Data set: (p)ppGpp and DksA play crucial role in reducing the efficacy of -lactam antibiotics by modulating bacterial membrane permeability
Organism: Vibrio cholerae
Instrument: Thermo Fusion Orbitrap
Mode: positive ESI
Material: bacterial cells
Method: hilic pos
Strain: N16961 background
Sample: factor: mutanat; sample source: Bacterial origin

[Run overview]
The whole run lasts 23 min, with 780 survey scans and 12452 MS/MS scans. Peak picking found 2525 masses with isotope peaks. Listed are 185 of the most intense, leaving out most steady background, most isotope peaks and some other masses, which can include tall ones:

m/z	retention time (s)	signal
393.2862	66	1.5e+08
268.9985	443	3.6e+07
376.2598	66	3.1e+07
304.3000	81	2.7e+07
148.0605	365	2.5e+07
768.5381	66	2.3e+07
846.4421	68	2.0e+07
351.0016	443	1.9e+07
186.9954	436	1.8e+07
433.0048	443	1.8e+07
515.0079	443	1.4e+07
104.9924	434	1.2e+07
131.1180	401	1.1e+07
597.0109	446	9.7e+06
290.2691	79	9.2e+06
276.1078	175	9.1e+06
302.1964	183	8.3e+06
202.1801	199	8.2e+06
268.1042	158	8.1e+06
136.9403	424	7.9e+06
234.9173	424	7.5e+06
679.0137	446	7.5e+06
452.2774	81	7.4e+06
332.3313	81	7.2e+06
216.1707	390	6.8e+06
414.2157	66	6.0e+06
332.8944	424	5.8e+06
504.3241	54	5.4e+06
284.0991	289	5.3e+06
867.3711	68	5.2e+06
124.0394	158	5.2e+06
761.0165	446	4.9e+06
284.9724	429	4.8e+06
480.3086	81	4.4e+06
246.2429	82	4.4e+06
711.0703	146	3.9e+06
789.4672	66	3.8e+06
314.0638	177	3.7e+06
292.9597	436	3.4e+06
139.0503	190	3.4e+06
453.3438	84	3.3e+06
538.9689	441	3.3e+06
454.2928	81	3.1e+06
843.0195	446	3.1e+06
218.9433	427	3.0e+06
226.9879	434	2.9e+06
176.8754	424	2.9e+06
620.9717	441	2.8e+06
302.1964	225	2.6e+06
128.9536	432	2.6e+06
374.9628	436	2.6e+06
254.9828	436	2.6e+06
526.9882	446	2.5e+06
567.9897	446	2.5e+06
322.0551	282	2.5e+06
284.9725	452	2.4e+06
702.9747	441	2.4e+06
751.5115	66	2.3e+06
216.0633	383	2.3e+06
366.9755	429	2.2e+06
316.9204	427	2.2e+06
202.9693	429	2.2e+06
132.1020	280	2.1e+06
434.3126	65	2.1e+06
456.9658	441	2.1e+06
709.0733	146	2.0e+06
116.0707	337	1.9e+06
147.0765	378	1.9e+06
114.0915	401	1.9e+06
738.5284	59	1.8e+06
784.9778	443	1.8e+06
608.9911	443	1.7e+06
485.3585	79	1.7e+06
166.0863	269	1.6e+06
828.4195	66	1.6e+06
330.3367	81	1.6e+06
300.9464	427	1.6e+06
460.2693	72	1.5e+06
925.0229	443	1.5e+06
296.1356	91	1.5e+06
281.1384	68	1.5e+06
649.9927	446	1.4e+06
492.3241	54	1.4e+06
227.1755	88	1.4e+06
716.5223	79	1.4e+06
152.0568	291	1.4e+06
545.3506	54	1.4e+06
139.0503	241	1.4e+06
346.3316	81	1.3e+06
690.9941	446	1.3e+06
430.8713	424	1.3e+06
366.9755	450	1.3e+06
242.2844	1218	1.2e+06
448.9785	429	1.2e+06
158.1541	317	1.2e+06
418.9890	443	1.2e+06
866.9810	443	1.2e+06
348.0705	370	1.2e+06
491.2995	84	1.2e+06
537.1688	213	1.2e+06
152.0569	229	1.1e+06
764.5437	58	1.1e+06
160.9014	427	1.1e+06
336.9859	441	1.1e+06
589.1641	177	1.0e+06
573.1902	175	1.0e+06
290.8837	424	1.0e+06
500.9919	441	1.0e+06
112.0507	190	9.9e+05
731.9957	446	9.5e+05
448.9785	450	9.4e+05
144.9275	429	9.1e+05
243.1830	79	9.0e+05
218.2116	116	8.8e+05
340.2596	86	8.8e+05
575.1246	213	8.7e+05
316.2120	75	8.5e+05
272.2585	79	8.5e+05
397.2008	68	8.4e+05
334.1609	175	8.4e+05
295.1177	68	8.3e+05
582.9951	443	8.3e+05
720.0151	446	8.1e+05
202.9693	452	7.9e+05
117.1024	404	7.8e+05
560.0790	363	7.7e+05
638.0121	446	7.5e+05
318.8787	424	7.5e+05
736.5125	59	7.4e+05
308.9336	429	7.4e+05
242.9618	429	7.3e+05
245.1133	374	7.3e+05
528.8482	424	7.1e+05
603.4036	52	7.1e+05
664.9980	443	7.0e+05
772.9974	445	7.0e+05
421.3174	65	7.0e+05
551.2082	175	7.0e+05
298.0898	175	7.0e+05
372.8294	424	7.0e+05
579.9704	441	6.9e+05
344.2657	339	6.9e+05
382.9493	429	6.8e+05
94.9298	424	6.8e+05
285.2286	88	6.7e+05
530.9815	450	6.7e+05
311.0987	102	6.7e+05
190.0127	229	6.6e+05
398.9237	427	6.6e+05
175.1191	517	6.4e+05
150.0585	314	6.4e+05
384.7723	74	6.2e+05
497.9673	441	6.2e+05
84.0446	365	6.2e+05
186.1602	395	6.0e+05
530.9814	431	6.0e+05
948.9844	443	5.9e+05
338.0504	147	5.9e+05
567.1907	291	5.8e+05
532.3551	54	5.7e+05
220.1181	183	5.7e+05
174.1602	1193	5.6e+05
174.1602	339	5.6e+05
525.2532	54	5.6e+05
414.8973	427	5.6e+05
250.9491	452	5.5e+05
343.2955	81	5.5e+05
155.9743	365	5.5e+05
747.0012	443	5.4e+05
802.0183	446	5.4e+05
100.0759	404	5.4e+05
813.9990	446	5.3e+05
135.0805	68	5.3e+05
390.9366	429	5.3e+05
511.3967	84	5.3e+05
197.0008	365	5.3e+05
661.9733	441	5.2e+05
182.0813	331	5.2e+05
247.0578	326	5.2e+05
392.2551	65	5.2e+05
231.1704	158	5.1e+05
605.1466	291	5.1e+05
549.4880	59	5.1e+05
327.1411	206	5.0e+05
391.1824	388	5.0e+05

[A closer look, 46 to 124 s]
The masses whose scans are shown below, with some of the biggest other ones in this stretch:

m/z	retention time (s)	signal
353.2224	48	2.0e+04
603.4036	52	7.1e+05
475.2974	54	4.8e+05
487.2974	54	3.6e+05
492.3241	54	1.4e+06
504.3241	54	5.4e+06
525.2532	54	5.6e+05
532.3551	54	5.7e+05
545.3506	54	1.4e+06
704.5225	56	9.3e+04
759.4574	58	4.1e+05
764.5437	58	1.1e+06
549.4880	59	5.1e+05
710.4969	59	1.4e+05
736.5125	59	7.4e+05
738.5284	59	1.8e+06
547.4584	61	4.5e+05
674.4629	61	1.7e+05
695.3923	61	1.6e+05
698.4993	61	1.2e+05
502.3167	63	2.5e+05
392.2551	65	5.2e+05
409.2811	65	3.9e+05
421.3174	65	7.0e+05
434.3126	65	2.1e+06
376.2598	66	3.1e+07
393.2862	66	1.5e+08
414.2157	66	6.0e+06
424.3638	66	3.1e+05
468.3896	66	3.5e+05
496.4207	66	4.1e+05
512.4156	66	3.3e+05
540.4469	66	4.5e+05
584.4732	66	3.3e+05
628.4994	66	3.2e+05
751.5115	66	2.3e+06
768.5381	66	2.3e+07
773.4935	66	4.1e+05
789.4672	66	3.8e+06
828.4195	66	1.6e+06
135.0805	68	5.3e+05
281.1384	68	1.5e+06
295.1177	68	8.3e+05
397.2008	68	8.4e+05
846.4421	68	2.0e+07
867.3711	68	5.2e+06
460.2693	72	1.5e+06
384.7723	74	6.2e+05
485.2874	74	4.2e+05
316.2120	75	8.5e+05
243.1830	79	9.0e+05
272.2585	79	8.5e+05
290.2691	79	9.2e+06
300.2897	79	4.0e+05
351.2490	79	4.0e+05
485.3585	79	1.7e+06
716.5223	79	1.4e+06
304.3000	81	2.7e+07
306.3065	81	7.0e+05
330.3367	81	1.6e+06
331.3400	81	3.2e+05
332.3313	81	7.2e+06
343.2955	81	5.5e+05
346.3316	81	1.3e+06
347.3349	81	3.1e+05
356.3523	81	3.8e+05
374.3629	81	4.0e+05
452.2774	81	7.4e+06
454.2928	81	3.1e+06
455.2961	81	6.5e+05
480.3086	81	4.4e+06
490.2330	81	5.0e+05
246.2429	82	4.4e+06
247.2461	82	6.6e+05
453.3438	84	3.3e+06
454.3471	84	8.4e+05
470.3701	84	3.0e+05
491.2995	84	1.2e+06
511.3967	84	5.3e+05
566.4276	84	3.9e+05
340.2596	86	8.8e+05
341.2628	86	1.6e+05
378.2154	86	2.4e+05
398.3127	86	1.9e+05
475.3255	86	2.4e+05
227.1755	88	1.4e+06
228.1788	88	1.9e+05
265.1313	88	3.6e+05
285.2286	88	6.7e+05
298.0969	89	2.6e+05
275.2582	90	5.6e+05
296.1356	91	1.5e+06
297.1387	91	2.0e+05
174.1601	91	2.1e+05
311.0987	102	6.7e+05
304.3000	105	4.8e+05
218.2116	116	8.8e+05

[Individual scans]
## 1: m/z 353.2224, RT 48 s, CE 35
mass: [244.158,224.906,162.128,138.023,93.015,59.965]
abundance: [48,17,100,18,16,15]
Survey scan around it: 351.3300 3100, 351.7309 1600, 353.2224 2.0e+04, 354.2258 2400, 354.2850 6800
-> Ion formula probably C22H29N2O2+.
Assigned peaks: 162.128 = C11H16N+; 244.158 = C15H20N2O+•

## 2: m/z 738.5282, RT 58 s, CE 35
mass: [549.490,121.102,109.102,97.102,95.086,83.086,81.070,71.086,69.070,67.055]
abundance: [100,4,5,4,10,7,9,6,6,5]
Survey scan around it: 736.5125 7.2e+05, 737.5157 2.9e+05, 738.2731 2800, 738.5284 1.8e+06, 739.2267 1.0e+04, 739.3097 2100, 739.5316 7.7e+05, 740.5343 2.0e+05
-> phosphatidylglycerol (or its isomer BMP); PG 32:1; C38H73O10P; [M+NH4]+.
Assigned peaks: 67.055 = C5H7+; 69.070 = C5H9+; 71.086 = C5H11+; 81.070 = C6H9+; 83.086 = C6H11+; 95.086 = C7H11+; 97.102 = C7H13+; 109.102 = C8H13+; 121.102 = C9H13+; 549.490 = C35H65O4+

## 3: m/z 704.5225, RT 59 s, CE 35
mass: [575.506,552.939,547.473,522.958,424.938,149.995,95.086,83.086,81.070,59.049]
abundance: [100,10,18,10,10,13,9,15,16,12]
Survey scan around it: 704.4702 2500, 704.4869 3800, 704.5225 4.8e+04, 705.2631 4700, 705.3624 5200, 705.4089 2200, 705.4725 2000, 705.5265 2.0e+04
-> C38H75NO8P+; most likely C38H71O8P as [M+NH4]+. No structure assigned. Class: Glycerophospholipids.
Possible structures for C38H71O8P [M+NH4]+ (probability): 0.18 CCCCCC=CCC=CCCCCCCCC(=O)OC(COC(=O)CCCCCCCCCCCCCCC)COP(=O)(O)OC; 0.82 not listed
Assigned peaks: 59.049 = C3H7O+; 81.070 = C6H9+; 83.086 = C6H11+; 95.086 = C7H11+; 547.473 = C35H63O4+; 575.506 = C37H67O4+

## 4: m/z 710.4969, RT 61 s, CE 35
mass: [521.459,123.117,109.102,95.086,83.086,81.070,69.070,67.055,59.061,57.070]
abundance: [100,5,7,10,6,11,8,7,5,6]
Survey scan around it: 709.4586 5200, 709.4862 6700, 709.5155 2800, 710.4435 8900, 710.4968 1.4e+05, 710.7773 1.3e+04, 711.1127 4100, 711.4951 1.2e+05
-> [M+NH4]+ of PG 30:1, C36H69O10P (rule-based lipid annotation).
Assigned peaks: 57.070 = C4H9+; 67.055 = C5H7+; 69.070 = C5H9+; 81.070 = C6H9+; 83.086 = C6H11+; 95.086 = C7H11+; 109.102 = C8H13+; 123.117 = C9H15+; 521.459 = C33H61O4+

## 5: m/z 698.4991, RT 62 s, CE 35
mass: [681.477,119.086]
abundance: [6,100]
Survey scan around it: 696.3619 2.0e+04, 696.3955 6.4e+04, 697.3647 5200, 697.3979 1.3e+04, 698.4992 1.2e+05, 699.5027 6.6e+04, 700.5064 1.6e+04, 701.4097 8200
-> C42H68NO7+; most likely C42H64O7 as [M+NH4]+. No structure assigned.
Possible structures for C42H64O7 [M+NH4]+ (probability): 0.33 CCCCCCCCCCCCCCCCCC(=O)OCC(O)C1OC(c2ccc(C)c(C)c2)OC2COC(c3ccc(C)c(C)c3)OC21; 0.67 not listed
Assigned peaks: 119.086 = C9H11+; 681.477 = C42H65O7+

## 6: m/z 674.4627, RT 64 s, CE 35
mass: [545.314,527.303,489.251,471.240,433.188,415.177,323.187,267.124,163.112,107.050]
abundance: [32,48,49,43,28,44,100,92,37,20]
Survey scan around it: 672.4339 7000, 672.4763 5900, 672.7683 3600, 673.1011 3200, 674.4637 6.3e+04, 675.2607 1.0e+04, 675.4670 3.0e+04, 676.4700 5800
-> Likely CC(C)(C)c1cc(CCC(=O)OCC(CO)(CO)COC(=O)CCc2cc(C(C)(C)C)c(O)c(C(C)(C)C)c2)cc(C(C)(C)C)c1O (C39H60O8, [M+NH4]+). Class: Benzene and substituted derivatives.
Possible structures for C39H60O8 [M+NH4]+ (probability): 0.77 CC(C)(C)c1cc(CCC(=O)OCC(CO)(CO)COC(=O)CCc2cc(C(C)(C)C)c(O)c(C(C)(C)C)c2)cc(C(C)(C)C)c1O; 0.23 not listed
Assigned peaks: 107.050 = C7H7O+ hydroxybenzyl; 163.112 = C11H15O+; 267.124 = C14H19O5+; 323.187 = C18H27O5+; 433.188 = C23H29O8+; 489.251 = C27H37O8+; 545.314 = C31H45O8+

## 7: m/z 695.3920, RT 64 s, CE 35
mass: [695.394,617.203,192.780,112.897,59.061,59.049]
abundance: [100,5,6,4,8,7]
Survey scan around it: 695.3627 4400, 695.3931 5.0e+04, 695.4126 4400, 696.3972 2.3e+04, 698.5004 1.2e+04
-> Appears at about the same time as scan 6, and together they fit one molecule, C39H60O8, as [M+NH4]+ there and [M+K]+ here. So this ion is probably C39H60KO8+.

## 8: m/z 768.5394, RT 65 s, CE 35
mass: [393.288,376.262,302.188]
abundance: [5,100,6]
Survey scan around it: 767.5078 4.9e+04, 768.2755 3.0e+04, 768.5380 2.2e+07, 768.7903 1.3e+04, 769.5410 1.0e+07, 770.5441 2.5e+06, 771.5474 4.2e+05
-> [2M+NH4]+ of C21H33N3O3; best candidate, uncertain: CC(C)(C)C(=O)Nc1cc(NC(=O)C(C)(C)C)cc(NC(=O)C(C)(C)C)c1. Class: Benzene and substituted derivatives. This ion alone may not settle the call.
Assigned peaks: 302.188 = C17H24N3O2+; 376.262 = C21H34N3O3+; 393.288 = C21H37N4O3+

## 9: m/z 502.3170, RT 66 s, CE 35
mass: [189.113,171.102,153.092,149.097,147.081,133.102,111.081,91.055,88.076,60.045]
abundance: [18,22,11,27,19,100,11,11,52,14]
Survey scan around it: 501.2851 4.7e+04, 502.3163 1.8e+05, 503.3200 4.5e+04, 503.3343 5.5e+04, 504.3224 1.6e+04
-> Ion formula C29H44NO6+; adduct and structure open.
Assigned peaks: 91.055 = C7H7+; 111.081 = C7H11O+; 133.102 = C10H13+; 147.081 = C10H11O+; 149.097 = C10H13O+; 153.092 = C9H13O2+; 171.102 = C9H15O3+; 189.113 = C9H17O4+

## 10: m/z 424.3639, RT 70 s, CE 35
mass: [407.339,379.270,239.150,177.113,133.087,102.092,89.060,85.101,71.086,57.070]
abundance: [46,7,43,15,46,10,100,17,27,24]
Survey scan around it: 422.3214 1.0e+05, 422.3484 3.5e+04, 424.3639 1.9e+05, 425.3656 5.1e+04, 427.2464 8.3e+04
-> [M+NH4]+ of C22H46O6; probably Laureth-5, CCCCCCCCCCCCOCCOCCOCCOCCOCCO or a near isomer. Class: Organooxygen compounds.
Assigned peaks: 57.070 = C4H9+; 71.086 = C5H11+; 85.101 = C6H13+; 239.150 = C10H23O6+; 407.339 = C22H47O6+

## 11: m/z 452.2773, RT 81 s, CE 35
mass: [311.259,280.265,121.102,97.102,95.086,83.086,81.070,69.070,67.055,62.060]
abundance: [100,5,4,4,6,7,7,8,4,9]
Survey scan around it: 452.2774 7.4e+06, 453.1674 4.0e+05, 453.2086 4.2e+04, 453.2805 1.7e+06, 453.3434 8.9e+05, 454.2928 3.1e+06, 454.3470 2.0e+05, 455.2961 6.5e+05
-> Fragments are those of a lysophosphatidylethanolamine. Mass fits LPE 16:1, C21H42NO7P, as [M+H]+. The chain is known only by its carbons and double bonds.
Assigned peaks: 62.060 = C2H8NO+; 67.055 = C5H7+; 69.070 = C5H9+; 81.070 = C6H9+; 83.086 = C6H11+; 95.086 = C7H11+; 97.102 = C7H13+; 121.102 = C9H13+; 280.265 = C18H34NO+; 311.259 = C19H35O3+

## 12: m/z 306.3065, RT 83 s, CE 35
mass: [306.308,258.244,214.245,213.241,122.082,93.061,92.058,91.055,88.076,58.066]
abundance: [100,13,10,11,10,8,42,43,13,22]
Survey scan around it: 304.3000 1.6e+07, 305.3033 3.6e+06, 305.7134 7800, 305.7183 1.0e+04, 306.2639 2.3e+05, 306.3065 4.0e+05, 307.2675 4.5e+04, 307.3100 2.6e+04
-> Ion formula probably C21H38N+. The selected precursor is its M+2 isotope peak.

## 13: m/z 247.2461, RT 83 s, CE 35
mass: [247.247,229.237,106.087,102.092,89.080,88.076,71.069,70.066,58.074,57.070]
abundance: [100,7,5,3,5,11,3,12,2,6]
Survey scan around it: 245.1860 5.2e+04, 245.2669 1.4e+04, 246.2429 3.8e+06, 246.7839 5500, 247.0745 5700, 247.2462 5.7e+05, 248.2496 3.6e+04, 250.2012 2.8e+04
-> Ion formula C14H32NO2+; adduct and structure open. The selected precursor is its M+1 isotope peak.

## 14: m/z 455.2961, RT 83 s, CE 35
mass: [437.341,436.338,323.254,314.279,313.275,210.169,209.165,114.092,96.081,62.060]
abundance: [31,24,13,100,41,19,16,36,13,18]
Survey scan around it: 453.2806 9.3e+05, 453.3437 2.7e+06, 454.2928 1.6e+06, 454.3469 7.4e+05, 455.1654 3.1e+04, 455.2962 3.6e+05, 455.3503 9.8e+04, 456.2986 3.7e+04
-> Ion formula C21H45NO7P+; adduct and structure open. The selected precursor is its M+1 isotope peak.

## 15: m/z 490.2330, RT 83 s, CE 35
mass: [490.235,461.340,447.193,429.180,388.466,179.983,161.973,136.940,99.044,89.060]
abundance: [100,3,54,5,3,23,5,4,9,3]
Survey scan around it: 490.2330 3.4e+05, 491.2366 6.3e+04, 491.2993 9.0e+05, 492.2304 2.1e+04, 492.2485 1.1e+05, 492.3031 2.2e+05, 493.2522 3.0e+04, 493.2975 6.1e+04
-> Elutes with scan 11, and the two masses fit one molecule, C21H42NO7P, as [M+H]+ there and [M+K]+ here. Tentatively the lipid LPE 16:1 (C21H42NO7P, [M+K]+). This ion alone may not settle the call.
Assigned peaks: 89.060 = C4H9O2+; 99.044 = C5H7O2+; 161.973 = C2H6KNO3P+; 179.983 = C2H8KNO4P+; 429.180 = C19H35KO6P+; 447.193 = C19H37KO7P+; 490.235 = precursor

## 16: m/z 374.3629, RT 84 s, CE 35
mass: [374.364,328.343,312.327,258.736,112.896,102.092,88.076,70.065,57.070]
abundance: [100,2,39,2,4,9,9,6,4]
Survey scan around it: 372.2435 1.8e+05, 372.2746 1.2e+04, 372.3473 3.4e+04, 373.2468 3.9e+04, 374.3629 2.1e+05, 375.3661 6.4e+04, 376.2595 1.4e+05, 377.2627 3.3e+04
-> [M+H]+ of C22H47NO3; a weak lead is 2-[hexadecyl-[2-(2-hydroxyethoxy)ethyl]amino]ethanol, CCCCCCCCCCCCCCCCN(CCO)CCOCCO or something close to it.
Assigned peaks: 57.070 = C4H9+; 70.065 = C4H8N+; 88.076 = C4H10NO+; 102.092 = C5H12NO+; 312.327 = C20H42NO+; 374.364 = precursor

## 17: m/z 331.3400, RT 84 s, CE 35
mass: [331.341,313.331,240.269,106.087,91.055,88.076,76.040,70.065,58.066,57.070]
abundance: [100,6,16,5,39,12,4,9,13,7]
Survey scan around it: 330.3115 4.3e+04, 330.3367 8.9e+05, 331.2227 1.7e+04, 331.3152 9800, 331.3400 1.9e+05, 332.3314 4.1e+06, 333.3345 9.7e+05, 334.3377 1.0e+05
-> Ion formula probably C20H44NO2+. The selected precursor is its M+1 isotope peak.

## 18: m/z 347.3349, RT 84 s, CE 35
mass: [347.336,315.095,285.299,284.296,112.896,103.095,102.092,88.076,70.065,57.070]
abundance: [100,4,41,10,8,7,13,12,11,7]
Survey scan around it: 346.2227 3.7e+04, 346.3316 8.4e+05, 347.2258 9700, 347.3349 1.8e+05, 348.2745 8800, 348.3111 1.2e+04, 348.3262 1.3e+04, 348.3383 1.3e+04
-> Ion formula C20H44NO3+; adduct and structure open. The selected precursor is its M+1 isotope peak.

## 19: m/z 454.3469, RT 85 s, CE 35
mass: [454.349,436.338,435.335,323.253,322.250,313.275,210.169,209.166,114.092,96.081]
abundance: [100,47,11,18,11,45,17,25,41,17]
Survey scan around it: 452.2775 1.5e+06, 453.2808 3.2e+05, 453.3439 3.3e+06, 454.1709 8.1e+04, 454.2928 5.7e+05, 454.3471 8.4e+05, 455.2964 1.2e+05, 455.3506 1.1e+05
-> C24H45N4O4+; most likely C24H44N4O4 as [M+H]+. No structure assigned. The selected precursor is its M+1 isotope peak.

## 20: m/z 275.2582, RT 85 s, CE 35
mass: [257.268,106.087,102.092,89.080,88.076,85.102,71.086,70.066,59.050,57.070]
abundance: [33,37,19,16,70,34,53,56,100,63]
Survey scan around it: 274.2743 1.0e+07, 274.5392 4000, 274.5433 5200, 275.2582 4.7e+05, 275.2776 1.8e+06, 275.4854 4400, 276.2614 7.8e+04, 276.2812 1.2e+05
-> Unassigned. The spectrum may be mixed.

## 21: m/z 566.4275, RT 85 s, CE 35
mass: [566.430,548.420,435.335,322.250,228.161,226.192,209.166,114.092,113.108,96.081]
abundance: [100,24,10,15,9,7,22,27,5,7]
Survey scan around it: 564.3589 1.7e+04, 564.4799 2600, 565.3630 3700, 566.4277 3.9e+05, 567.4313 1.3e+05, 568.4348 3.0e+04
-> [M+H]+ of C30H55N5O5; best candidate, uncertain: O=C1CCCCCNC(=O)CCCCCNC(=O)CCCCCNC(=O)CCCCCNC(=O)CCCCCN1.
Possible structures for C30H55N5O5 [M+H]+ (probability): 0.58 O=C1CCCCCNC(=O)CCCCCNC(=O)CCCCCNC(=O)CCCCCNC(=O)CCCCCN1; 0.42 not listed
Assigned peaks: 96.081 = C6H10N+; 113.108 = C6H13N2+; 114.092 = C6H12NO+; 209.166 = C12H21N2O+; 226.192 = C12H24N3O+; 228.161 = C12H22NO3+; 322.250 = C18H32N3O2+; 435.335 = C24H43N4O3+; 548.420 = C30H54N5O4+; 566.430 = precursor

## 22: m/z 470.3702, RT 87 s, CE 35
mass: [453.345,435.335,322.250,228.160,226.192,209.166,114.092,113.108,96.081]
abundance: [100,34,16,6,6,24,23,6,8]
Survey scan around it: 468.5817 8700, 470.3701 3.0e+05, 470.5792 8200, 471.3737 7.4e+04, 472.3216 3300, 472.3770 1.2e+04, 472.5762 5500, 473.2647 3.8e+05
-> [M+NH4]+ of C24H44N4O4; best candidate, uncertain: O=C1CCCCCNC(=O)CCCCCNC(=O)CCCCCNC(=O)CCCCCN1. Class: Lactams.
Possible structures for C24H44N4O4 [M+NH4]+ (probability): 0.63 O=C1CCCCCNC(=O)CCCCCNC(=O)CCCCCNC(=O)CCCCCN1; 0.37 not listed
Assigned peaks: 96.081 = C6H10N+; 113.108 = C6H13N2+; 114.092 = C6H12NO+; 209.166 = C12H21N2O+; 226.192 = C12H24N3O+; 228.160 = C12H22NO3+; 322.250 = C18H32N3O2+; 435.335 = C24H43N4O3+; 453.345 = C24H45N4O4+

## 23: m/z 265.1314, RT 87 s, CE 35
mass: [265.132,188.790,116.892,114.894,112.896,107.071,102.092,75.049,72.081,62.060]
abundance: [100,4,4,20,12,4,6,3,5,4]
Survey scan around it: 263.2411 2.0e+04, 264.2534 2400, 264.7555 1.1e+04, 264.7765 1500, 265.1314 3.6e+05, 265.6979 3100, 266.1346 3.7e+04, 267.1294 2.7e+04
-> Ion formula C12H22KN2O2+; adduct and structure open. This ion alone may not settle the call.

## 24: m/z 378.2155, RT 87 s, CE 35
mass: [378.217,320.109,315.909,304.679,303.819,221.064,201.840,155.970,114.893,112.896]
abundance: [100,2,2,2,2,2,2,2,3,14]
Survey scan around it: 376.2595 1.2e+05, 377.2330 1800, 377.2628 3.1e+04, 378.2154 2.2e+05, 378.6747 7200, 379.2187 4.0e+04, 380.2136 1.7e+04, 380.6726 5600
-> Ion formula C18H33KN3O3+; adduct and structure open. This ion alone may not settle the call.

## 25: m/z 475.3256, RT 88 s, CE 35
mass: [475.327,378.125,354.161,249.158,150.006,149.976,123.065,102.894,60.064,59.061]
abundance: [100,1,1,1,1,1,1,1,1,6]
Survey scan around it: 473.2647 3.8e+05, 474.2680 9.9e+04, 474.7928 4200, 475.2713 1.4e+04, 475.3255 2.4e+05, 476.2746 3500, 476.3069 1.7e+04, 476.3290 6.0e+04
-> Appears at about the same time as scan 22, and the two masses fit one molecule, C24H44N4O4, as [M+NH4]+ there and [M+Na]+ here. Likely O=C1CCCCCNC(=O)CCCCCNC(=O)CCCCCNC(=O)CCCCCN1 (C24H44N4O4, [M+Na]+). Class: Lactams. This ion alone may not settle the call.
Assigned peaks: 59.061 = C2H7N2+; 249.158 = C12H22N2NaO2+; 475.327 = precursor

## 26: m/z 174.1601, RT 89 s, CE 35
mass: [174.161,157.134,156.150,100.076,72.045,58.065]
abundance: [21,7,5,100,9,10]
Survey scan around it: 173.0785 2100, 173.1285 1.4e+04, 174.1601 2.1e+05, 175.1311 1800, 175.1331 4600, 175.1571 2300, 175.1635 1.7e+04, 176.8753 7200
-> [M+H]+ of C8H19N3O; a weak lead is N-[3-(3-aminopropylamino)propyl]acetamide, CC(=O)NCCCNCCCN or something close to it. Class: Carboxylic acids and derivatives.
Possible structures for C8H19N3O [M+H]+ (probability): 0.38 N-[3-(3-aminopropylamino)propyl]acetamide, CC(=O)NCCCNCCCN; 0.62 not listed
Assigned peaks: 58.065 = C3H8N+; 72.045 = C3H6NO+; 100.076 = C5H10NO+; 156.150 = C8H18N3+; 157.134 = C8H17N2O+; 174.161 = precursor

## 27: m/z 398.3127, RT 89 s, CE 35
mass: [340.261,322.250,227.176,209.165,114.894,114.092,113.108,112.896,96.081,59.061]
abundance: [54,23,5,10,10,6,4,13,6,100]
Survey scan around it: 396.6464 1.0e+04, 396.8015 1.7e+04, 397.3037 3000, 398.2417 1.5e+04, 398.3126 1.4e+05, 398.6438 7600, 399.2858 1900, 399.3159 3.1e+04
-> Ion formula probably C20H40N5O3+. This ion alone may not settle the call.
Assigned peaks: 59.061 = C2H7N2+; 96.081 = C6H10N+; 113.108 = C6H13N2+; 114.092 = C6H12NO+; 209.165 = C12H21N2O+; 227.176 = C12H23N2O2+; 322.250 = C18H32N3O2+; 340.261 = C18H34N3O3+

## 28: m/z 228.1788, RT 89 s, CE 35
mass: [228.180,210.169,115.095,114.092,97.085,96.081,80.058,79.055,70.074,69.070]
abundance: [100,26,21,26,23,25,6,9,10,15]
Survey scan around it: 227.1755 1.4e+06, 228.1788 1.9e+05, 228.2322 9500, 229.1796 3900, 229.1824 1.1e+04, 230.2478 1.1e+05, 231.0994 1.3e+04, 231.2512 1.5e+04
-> Ion formula C12H23N2O2+; adduct and structure open. The selected precursor is its M+1 isotope peak.

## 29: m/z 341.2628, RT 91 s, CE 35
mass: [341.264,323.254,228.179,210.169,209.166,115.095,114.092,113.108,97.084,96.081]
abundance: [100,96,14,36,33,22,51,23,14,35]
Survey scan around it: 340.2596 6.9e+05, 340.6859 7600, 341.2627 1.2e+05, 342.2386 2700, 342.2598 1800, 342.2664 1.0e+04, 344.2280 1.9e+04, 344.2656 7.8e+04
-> Ion formula C18H34N3O3+; adduct and structure open. The selected precursor is its M+1 isotope peak.

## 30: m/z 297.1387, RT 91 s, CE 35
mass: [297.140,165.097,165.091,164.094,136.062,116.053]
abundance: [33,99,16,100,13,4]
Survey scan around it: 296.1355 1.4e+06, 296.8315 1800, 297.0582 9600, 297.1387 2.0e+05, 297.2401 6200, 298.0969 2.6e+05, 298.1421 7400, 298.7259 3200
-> C12H18N5O4+; most likely C12H17N5O4 as [M+H]+. No structure assigned. The selected precursor is its M+1 isotope peak.

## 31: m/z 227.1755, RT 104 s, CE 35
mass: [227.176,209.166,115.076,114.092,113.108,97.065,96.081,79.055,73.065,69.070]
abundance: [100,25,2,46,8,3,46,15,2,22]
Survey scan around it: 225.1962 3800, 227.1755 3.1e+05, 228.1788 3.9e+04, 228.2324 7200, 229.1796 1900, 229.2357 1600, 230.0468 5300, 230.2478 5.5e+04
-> Ion formula C12H23N2O2+; adduct and structure open.
Assigned peaks: 69.070 = C5H9+; 73.065 = C4H9O+; 79.055 = C6H7+; 96.081 = C6H10N+; 97.065 = C6H9O+; 113.108 = C6H13N2+; 114.092 = C6H12NO+; 115.076 = C6H11O2+; 209.166 = C12H21N2O+; 227.176 = precursor

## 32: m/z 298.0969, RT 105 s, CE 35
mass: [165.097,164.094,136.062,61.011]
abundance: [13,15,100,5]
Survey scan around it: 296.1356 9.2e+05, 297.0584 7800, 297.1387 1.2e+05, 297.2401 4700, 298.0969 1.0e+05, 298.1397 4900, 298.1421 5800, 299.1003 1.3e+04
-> C11H15N5O3S, seen as [M+H]+; assigned to 5'-methylthioadenosine, CSCC1OC(n2cnc3c(N)ncnc32)C(O)C1O. Class: 5'-deoxyribonucleosides.
Possible structures for C11H15N5O3S [M+H]+ (probability): 0.92 5'-methylthioadenosine, CSCC1OC(n2cnc3c(N)ncnc32)C(O)C1O; 0.08 not listed
Assigned peaks: 61.011 = C2H5S+; 136.062 = C5H6N5+ protonated adenine; 164.094 = C7H10N5+

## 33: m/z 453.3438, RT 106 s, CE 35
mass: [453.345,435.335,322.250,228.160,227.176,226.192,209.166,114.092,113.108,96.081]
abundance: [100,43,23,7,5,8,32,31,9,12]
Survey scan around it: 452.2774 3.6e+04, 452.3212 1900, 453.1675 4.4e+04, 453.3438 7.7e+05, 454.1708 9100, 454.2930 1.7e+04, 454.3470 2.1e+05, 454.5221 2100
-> This mass peaks at the same time as that of scan 25, and together they fit one molecule, C24H44N4O4, as [M+Na]+ there and [M+H]+ here. The ion is then C24H45N4O4+.
Assigned peaks: 96.081 = C6H10N+; 113.108 = C6H13N2+; 114.092 = C6H12NO+; 209.166 = C12H21N2O+; 226.192 = C12H24N3O+; 227.176 = C12H23N2O2+; 228.160 = C12H22NO3+; 322.250 = C18H32N3O2+; 435.335 = C24H43N4O3+; 453.345 = precursor

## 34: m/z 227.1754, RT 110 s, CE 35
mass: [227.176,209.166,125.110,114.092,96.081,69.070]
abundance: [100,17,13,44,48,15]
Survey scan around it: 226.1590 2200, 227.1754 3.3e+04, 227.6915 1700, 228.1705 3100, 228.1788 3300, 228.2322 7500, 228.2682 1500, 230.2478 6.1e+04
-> Ion formula C12H23N2O2+; adduct and structure open.
Assigned peaks: 69.070 = C5H9+; 96.081 = C6H10N+; 114.092 = C6H12NO+; 209.166 = C12H21N2O+; 227.176 = precursor

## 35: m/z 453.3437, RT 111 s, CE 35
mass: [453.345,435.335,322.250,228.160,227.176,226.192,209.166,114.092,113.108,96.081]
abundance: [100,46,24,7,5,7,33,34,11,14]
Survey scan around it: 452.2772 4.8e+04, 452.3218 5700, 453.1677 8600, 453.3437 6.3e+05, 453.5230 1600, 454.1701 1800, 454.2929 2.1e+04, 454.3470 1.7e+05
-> This mass peaks at the same time as that of scan 25, and together they fit one molecule, C24H44N4O4, as [M+Na]+ there and [M+H]+ here. So this ion is probably C24H45N4O4+.
Assigned peaks: 96.081 = C6H10N+; 113.108 = C6H13N2+; 114.092 = C6H12NO+; 209.166 = C12H21N2O+; 226.192 = C12H24N3O+; 227.176 = C12H23N2O2+; 228.160 = C12H22NO3+; 322.250 = C18H32N3O2+; 435.335 = C24H43N4O3+; 453.345 = precursor

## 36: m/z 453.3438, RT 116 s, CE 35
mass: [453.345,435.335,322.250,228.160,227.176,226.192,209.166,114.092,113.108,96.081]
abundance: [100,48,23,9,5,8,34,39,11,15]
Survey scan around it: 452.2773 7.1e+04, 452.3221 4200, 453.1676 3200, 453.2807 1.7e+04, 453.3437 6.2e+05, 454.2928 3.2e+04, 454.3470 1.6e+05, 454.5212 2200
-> This mass peaks at the same time as that of scan 25, and together they fit one molecule, C24H44N4O4, as [M+Na]+ there and [M+H]+ here. The ion is then C24H45N4O4+.
Assigned peaks: 96.081 = C6H10N+; 113.108 = C6H13N2+; 114.092 = C6H12NO+; 209.166 = C12H21N2O+; 226.192 = C12H24N3O+; 227.176 = C12H23N2O2+; 228.160 = C12H22NO3+; 322.250 = C18H32N3O2+; 435.335 = C24H43N4O3+; 453.345 = precursor

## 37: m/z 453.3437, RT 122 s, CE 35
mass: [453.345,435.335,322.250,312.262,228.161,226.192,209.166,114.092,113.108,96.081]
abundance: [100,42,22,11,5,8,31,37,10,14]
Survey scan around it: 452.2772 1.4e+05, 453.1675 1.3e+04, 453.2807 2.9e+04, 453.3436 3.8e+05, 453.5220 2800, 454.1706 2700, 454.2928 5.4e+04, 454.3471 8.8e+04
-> This mass peaks at the same time as that of scan 25, and together they fit one molecule, C24H44N4O4, as [M+Na]+ there and [M+H]+ here. So this ion is probably C24H45N4O4+.
Assigned peaks: 96.081 = C6H10N+; 113.108 = C6H13N2+; 114.092 = C6H12NO+; 209.166 = C12H21N2O+; 226.192 = C12H24N3O+; 228.161 = C12H22NO3+; 322.250 = C18H32N3O2+; 435.335 = C24H43N4O3+; 453.345 = precursor

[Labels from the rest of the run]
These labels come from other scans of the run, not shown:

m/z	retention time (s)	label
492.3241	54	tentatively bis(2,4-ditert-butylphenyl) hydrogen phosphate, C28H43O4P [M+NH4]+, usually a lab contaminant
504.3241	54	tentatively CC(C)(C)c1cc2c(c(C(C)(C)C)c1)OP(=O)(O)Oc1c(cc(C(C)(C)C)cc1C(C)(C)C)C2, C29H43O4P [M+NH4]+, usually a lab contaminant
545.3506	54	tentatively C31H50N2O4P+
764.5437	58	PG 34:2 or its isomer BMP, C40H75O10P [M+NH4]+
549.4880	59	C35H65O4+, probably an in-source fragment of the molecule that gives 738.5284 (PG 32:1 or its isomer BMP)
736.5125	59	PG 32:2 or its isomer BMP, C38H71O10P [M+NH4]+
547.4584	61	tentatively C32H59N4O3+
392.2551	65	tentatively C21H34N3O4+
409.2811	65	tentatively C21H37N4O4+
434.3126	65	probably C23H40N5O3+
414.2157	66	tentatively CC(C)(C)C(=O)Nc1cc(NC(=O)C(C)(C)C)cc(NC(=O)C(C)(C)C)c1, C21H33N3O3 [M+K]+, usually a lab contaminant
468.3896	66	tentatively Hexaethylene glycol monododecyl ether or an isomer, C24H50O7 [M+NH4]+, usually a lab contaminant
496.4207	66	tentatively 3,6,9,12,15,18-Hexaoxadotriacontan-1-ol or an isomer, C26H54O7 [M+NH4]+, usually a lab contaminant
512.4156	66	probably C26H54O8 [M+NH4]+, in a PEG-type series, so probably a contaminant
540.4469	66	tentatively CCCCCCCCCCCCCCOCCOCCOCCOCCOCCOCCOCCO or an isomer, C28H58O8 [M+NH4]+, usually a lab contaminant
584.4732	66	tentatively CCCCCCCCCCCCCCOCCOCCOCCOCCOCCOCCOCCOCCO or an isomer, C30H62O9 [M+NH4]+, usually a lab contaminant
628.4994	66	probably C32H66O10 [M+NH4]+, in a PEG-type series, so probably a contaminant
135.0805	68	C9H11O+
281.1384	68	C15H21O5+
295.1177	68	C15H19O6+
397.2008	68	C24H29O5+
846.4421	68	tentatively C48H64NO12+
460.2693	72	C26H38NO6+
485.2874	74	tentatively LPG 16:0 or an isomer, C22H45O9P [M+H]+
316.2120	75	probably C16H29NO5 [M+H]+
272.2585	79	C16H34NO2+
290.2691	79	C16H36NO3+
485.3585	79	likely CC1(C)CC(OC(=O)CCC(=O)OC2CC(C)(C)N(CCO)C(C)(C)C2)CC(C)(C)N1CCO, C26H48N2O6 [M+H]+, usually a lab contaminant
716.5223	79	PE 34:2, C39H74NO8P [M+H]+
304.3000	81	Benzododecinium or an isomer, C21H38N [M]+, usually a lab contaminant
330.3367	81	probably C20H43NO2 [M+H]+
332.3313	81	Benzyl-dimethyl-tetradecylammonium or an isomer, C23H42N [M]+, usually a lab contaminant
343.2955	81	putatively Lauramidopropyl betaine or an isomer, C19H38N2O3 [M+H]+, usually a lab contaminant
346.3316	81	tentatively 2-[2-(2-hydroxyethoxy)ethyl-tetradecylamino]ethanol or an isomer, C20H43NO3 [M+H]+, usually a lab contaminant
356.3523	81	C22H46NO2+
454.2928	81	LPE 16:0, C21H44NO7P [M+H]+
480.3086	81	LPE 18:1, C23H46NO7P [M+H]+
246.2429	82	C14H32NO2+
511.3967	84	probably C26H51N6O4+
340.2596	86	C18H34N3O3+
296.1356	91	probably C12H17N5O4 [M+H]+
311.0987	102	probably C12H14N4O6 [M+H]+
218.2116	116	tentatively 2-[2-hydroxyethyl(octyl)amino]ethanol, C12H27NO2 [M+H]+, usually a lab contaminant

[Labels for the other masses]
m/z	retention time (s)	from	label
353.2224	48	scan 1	tentatively C22H29N2O2+
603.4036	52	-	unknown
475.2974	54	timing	probably [M+H]+ of the molecule that gives 492.3241 (C28H43O4P), usually a lab contaminant
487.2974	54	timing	probably [M+H]+ of the molecule that gives 504.3241 (C29H43O4P), usually a lab contaminant
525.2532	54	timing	probably [M+K]+ of the molecule that gives 504.3241 (C29H43O4P), usually a lab contaminant
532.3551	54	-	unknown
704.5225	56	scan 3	probably C38H71O8P [M+NH4]+
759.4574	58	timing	probably [M+K]+ of the molecule that gives 738.5284 (PG 32:1 or its isomer BMP)
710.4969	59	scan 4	PG 30:1 or its isomer BMP, C36H69O10P [M+NH4]+
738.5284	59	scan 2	PG 32:1 or its isomer BMP, C38H73O10P [M+NH4]+
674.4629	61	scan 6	likely CC(C)(C)c1cc(CCC(=O)OCC(CO)(CO)COC(=O)CCc2cc(C(C)(C)C)c(O)c(C(C)(C)C)c2)cc(C(C)(C)C)c1O, C39H60O8 [M+NH4]+, usually a lab contaminant
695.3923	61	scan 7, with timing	probably [M+K]+ of the molecule that gives 674.4629 (C39H60O8), usually a lab contaminant
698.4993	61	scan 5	probably C42H64O7 [M+NH4]+
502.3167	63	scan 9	C29H44NO6+
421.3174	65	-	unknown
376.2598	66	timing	probably [M+H]+ of the molecule that gives 414.2157 (C21H33N3O3), usually a lab contaminant
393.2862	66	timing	probably [M+NH4]+ of the molecule that gives 414.2157 (C21H33N3O3), usually a lab contaminant
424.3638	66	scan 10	likely Laureth-5 or an isomer, C22H46O6 [M+NH4]+, usually a lab contaminant
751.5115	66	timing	probably [2M+H]+ of the molecule that gives 414.2157 (C21H33N3O3), usually a lab contaminant
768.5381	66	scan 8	tentatively CC(C)(C)C(=O)Nc1cc(NC(=O)C(C)(C)C)cc(NC(=O)C(C)(C)C)c1, C21H33N3O3 [2M+NH4]+, usually a lab contaminant
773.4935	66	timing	probably [2M+Na]+ of the molecule that gives 414.2157 (C21H33N3O3), usually a lab contaminant
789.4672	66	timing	probably [2M+K]+ of the molecule that gives 414.2157 (C21H33N3O3), usually a lab contaminant
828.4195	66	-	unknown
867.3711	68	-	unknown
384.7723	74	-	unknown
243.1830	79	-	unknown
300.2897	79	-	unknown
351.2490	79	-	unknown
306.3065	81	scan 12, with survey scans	probably an isotope peak of 304.3000
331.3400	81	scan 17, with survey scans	probably an isotope peak of 330.3367
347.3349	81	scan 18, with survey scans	probably an isotope peak of 346.3316
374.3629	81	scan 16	tentatively 2-[hexadecyl-[2-(2-hydroxyethoxy)ethyl]amino]ethanol or an isomer, C22H47NO3 [M+H]+, usually a lab contaminant
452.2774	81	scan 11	LPE 16:1, C21H42NO7P [M+H]+
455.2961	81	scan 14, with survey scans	probably an isotope peak of 454.2928
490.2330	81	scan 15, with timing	probably [M+K]+ of the molecule that gives 452.2774 (LPE 16:1)
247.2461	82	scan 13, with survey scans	probably an isotope peak of 246.2429
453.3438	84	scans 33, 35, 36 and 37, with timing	probably [M+H]+ of the molecule that gives 475.3255 (likely O=C1CCCCCNC(=O)CCCCCNC(=O)CCCCCNC(=O)CCCCCN1), usually a lab contaminant
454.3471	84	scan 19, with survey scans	probably an isotope peak of 453.3438
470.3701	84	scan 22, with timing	probably [M+NH4]+ of the molecule that gives 475.3255 (likely O=C1CCCCCNC(=O)CCCCCNC(=O)CCCCCNC(=O)CCCCCN1), usually a lab contaminant
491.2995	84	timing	probably [M+K]+ of the molecule that gives 475.3255 (likely O=C1CCCCCNC(=O)CCCCCNC(=O)CCCCCNC(=O)CCCCCN1), usually a lab contaminant
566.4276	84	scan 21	tentatively O=C1CCCCCNC(=O)CCCCCNC(=O)CCCCCNC(=O)CCCCCNC(=O)CCCCCN1, C30H55N5O5 [M+H]+, usually a lab contaminant
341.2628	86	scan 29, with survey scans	probably an isotope peak of 340.2596
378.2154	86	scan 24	probably C18H33KN3O3+
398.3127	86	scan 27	tentatively C20H40N5O3+
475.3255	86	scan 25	likely O=C1CCCCCNC(=O)CCCCCNC(=O)CCCCCNC(=O)CCCCCN1, C24H44N4O4 [M+Na]+, usually a lab contaminant
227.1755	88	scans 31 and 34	C12H23N2O2+
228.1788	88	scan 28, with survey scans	probably an isotope peak of 227.1755
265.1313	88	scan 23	probably C12H22KN2O2+
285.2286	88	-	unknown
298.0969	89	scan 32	5'-methylthioadenosine, C11H15N5O3S [M+H]+
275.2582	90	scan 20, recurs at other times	unknown (perhaps background, or a peak's tail)
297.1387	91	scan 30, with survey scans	probably an isotope peak of 296.1356
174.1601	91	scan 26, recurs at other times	tentatively N-[3-(3-aminopropylamino)propyl]acetamide or an isomer, C8H19N3O [M+H]+ (perhaps background, or a peak's tail)
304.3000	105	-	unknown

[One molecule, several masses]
- At 54 s, 3 masses probably come from one molecule, tentatively CC(C)(C)c1cc2c(c(C(C)(C)C)c1)OP(=O)(O)Oc1c(cc(C(C)(C)C)cc1C(C)(C)C)C2 (C29H43O4P), usually a lab contaminant: 504.3241 [M+NH4]+, 487.2974 [M+H]+ and 525.2532 [M+K]+.
- At 54 s, 2 masses probably come from one molecule, tentatively bis(2,4-ditert-butylphenyl) hydrogen phosphate (C28H43O4P), usually a lab contaminant: 492.3241 [M+NH4]+ and 475.2974 [M+H]+.
- At 59 s, 3 masses probably come from one molecule, PG 32:1 or its isomer BMP (C38H73O10P): 738.5284 [M+NH4]+, 759.4574 [M+K]+ and 549.4880 fragment.
- At 61 s, 2 masses probably come from one molecule, likely CC(C)(C)c1cc(CCC(=O)OCC(CO)(CO)COC(=O)CCc2cc(C(C)(C)C)c(O)c(C(C)(C)C)c2)cc(C(C)(C)C)c1O (C39H60O8), usually a lab contaminant: 674.4629 [M+NH4]+ and 695.3923 [M+K]+.
- At 66 s, 6 masses probably come from one molecule, tentatively CC(C)(C)C(=O)Nc1cc(NC(=O)C(C)(C)C)cc(NC(=O)C(C)(C)C)c1 (C21H33N3O3), usually a lab contaminant: 414.2157 [M+K]+, 376.2598 [M+H]+, 393.2862 [M+NH4]+, 751.5115 [2M+H]+, 773.4935 [2M+Na]+ and 789.4672 [2M+K]+.
- At 81 s, 2 masses probably come from one molecule, LPE 16:1 (C21H42NO7P): 452.2774 [M+H]+ and 490.2330 [M+K]+.
- At 86 s, 4 masses probably come from one molecule, likely O=C1CCCCCNC(=O)CCCCCNC(=O)CCCCCNC(=O)CCCCCN1 (C24H44N4O4), usually a lab contaminant: 475.3255 [M+Na]+, 453.3438 [M+H]+, 470.3701 [M+NH4]+ and 491.2995 [M+K]+.